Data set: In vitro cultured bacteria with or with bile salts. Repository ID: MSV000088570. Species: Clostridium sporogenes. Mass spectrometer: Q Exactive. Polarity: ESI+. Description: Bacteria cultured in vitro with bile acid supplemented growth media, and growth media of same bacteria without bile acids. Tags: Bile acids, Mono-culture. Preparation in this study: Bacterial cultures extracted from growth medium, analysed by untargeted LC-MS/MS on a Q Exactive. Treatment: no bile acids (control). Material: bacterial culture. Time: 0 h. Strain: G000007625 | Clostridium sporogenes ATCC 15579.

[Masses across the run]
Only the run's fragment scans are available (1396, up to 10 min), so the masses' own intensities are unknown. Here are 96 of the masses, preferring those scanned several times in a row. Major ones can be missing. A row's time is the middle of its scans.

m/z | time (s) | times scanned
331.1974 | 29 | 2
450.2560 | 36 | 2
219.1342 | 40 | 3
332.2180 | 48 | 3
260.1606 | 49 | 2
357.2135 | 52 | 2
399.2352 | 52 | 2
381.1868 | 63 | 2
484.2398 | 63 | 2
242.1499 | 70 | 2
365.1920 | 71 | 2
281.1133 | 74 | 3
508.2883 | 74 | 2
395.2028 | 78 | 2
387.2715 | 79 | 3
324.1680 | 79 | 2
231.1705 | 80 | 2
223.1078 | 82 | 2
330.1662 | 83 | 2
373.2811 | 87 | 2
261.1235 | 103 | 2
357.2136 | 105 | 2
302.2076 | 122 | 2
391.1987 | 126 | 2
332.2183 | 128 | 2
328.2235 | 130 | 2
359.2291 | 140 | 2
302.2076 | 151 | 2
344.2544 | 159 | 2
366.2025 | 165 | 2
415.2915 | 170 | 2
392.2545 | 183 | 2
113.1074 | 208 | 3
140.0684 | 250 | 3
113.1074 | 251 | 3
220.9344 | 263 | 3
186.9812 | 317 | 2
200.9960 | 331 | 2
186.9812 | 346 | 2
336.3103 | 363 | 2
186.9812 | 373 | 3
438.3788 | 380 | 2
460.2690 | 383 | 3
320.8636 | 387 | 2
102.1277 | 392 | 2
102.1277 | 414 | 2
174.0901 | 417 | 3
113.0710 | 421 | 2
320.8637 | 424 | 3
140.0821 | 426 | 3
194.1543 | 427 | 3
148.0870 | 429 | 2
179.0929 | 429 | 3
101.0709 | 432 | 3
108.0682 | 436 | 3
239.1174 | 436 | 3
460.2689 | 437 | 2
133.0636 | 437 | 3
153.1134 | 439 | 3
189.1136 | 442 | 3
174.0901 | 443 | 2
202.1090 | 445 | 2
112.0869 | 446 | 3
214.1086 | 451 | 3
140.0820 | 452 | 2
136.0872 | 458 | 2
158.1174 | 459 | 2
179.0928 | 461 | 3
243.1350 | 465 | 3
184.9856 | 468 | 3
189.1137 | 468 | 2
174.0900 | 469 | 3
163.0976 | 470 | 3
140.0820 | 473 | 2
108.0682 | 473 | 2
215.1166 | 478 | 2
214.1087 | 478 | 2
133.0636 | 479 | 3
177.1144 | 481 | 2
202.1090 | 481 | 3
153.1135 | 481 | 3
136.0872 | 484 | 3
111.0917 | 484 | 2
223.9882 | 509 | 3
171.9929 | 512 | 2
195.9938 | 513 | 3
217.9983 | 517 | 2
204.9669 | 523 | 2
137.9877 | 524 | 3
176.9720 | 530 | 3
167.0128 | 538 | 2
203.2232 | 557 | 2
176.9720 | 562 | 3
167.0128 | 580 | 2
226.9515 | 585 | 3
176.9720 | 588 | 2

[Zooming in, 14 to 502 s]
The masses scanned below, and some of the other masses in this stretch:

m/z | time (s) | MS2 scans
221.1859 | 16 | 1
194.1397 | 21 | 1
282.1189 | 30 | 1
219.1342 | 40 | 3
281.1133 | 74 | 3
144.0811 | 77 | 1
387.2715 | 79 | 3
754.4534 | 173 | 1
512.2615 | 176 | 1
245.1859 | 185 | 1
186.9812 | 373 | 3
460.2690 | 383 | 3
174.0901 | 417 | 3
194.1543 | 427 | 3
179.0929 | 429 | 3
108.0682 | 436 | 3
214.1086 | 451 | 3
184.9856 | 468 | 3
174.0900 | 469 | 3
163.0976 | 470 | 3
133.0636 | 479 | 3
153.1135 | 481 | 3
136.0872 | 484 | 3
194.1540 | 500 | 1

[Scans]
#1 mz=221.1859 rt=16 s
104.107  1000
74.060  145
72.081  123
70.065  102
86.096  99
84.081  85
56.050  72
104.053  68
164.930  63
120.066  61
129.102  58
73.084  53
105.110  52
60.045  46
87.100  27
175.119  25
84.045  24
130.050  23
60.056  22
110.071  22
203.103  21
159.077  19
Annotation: Candidate ion formulas, none certain: C10H25N2O3+, score 0.60. If C10H25N2O3+: fragments: 120.066 C4H10NO3+, 104.107 C5H14NO+, 86.096 C5H12N+, 84.081 C5H10N+, 74.060 C3H8NO+, 72.081 C4H10N+, 70.065 C4H8N+, 60.045 C2H6NO+, 56.050 C3H6N+. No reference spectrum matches.

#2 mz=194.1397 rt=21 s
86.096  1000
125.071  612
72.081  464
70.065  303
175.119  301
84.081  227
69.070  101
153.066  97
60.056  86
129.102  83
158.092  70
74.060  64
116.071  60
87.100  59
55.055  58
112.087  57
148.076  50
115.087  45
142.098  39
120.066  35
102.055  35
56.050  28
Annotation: By mass alone: 125.071 C6H9N2O+, 112.087 C5H10N3+, 86.096 C5H12N+, 74.060 C3H8NO+, 72.081 C4H10N+. Often a marker: 86.096 (leucine or isoleucine immonium); isomers are possible. No confident formula. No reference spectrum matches.

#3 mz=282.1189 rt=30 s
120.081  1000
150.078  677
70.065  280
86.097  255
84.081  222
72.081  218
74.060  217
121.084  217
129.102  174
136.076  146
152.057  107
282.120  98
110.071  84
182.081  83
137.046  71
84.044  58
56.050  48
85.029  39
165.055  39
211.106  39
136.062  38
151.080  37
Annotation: Losses from the precursor: C5H8O4 to 150.078. By mass alone: 150.078 C6H8N5+, 137.046 C5H5N4O+, 110.071 C5H8N3+, 86.097 C5H12N+, 84.081 C5H10N+, 84.044 C4H6NO+, 74.060 C3H8NO+, 72.081 C4H10N+, 70.065 C4H8N+. Often a marker: 86.097 (leucine or isoleucine immonium), 84.081 (lysine or pipecolate immonium), 70.065 (proline immonium); isomers are possible. Candidate ion formulas, none certain: C11H16N5O4+, score 0.15. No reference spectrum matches.

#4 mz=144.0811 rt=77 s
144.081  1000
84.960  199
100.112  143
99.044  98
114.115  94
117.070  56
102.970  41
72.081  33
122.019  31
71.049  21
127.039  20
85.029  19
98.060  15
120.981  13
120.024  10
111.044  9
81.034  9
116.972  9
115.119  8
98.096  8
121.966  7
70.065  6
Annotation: Best ion formula, uncertain: C10H10N+. Possibly formed in the source.

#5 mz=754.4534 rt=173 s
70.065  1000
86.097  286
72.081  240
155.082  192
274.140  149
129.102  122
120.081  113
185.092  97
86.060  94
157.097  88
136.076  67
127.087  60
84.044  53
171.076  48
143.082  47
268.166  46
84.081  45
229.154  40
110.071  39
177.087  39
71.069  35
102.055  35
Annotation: By mass alone: 157.097 C7H13N2O2+, 155.082 C7H11N2O2+, 136.076 C8H10NO+, 127.087 C6H11N2O+, 120.081 C8H10N+, 86.097 C5H12N+, 86.060 C4H8NO+, 84.044 C4H6NO+, 72.081 C4H10N+, 70.065 C4H8N+. Often a marker: 86.097 (leucine or isoleucine immonium), 70.065 (proline immonium); isomers are possible. No confident formula. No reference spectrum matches.

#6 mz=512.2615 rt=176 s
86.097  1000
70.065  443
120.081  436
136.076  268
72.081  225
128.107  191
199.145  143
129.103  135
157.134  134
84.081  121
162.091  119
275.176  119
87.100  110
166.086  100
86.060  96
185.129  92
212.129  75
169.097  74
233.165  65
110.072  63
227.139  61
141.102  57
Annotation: By mass alone: 169.097 C8H13N2O2+, 166.086 C9H12NO2+, 157.134 C8H17N2O+, 141.102 C7H13N2O+, 136.076 C8H10NO+, 128.107 C7H14NO+, 120.081 C8H10N+, 110.072 C5H8N3+, 86.097 C5H12N+, 86.060 C4H8NO+, 84.081 C5H10N+, 72.081 C4H10N+, 70.065 C4H8N+. Often a marker: 136.076 (tyrosine immonium), 120.081 (phenylalanine immonium), 86.097 (leucine or isoleucine immonium); isomers are possible. No confident formula. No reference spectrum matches.

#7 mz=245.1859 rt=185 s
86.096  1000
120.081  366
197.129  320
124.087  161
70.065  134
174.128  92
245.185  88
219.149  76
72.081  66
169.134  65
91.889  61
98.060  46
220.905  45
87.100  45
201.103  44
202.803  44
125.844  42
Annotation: Likely formula C12H24N2O3 ([M+H]+, ion C12H25N2O3+). Estimated probability 0.88.
Assigned peaks: 70.065: C4H8N+; 72.081: C4H10N+; 86.096: C5H12N+; 98.060: C5H8NO+; 120.081: C8H10N+; 169.134: C9H17N2O+ (loss of C3H8O2); 174.128: C12H16N+; 197.129: C10H17N2O2+; 245.185: C12H25N2O3+ precursor

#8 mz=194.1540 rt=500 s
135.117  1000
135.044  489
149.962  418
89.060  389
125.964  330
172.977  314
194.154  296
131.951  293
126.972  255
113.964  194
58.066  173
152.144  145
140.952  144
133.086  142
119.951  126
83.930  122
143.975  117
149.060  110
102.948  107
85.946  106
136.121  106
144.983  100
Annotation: Best ion formula, uncertain: C12H20NO+. This scan alone may not settle the call. Some main peaks are unassigned, so the spectrum may be mixed.

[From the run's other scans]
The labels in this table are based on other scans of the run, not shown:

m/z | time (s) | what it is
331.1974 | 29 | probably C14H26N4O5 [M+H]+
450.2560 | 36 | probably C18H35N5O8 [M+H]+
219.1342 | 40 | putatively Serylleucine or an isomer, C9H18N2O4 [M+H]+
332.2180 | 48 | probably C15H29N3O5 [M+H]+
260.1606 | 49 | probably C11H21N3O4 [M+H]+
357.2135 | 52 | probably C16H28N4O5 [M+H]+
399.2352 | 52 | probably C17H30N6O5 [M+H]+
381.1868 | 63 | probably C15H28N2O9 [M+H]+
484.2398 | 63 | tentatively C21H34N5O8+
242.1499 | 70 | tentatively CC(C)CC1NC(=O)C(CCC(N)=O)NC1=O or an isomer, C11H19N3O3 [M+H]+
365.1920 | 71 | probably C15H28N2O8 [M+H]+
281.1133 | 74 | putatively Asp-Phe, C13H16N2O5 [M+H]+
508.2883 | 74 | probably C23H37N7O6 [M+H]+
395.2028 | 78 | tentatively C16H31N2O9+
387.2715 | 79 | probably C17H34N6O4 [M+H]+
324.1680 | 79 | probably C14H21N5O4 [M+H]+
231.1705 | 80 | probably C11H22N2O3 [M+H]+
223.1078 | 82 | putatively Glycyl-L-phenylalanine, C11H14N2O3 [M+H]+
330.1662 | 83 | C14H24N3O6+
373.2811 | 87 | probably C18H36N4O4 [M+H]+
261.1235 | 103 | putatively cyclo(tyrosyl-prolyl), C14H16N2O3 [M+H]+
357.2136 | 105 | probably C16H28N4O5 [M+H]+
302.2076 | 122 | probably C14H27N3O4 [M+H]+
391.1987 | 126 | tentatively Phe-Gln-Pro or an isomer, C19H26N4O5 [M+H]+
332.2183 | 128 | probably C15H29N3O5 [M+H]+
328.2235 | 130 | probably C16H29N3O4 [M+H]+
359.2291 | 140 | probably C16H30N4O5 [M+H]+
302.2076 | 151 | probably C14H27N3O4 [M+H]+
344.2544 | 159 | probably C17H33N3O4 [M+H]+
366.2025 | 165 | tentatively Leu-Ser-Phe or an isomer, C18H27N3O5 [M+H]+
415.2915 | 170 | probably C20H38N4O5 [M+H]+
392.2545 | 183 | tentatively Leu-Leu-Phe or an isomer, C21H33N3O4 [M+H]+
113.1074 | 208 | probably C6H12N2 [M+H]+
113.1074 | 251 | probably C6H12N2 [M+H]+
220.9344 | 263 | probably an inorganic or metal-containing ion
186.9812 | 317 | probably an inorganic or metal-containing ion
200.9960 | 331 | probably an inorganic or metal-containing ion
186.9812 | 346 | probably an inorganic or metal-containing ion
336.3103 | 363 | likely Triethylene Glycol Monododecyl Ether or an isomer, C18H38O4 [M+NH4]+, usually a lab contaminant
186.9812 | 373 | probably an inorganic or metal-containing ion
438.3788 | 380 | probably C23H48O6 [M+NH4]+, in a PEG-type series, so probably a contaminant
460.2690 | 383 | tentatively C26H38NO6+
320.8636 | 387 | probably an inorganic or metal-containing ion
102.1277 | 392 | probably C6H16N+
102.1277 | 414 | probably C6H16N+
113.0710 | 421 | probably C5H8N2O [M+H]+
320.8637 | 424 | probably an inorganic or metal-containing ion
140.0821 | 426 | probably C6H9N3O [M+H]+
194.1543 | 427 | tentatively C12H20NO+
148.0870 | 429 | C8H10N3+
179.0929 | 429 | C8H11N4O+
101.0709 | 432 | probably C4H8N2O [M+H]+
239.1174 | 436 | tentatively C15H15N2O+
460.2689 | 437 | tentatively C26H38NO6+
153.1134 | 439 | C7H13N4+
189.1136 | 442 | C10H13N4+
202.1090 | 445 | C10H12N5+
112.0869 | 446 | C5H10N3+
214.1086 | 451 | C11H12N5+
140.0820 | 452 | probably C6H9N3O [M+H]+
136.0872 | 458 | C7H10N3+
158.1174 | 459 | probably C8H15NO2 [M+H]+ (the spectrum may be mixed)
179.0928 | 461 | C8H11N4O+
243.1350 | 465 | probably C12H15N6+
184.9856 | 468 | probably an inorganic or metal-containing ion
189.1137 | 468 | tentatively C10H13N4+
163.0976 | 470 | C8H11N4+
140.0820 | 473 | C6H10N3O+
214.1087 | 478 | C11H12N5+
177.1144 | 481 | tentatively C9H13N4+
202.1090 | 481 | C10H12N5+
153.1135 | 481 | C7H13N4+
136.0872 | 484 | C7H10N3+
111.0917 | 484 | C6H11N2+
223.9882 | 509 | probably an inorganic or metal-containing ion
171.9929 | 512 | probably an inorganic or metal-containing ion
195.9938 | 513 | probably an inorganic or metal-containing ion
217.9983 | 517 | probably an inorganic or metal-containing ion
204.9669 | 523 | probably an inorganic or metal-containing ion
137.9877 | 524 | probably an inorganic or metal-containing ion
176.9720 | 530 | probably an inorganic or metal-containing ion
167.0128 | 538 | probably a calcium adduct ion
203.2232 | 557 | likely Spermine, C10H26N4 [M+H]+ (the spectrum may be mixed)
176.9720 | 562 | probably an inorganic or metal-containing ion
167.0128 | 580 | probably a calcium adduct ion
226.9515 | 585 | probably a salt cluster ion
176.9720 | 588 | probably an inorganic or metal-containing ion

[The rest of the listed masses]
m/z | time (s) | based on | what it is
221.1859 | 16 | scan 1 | unknown
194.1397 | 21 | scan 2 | unknown
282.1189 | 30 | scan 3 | unknown
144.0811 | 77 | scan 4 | tentatively C10H10N+
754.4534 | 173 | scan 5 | unknown
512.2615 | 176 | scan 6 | unknown
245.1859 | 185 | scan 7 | probably C12H24N2O3 [M+H]+
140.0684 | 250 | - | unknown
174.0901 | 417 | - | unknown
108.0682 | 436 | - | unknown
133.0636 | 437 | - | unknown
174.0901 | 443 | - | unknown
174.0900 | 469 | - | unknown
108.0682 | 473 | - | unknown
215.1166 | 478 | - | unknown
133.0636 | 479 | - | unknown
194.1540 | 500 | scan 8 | tentatively C12H20NO+ (the spectrum may be mixed)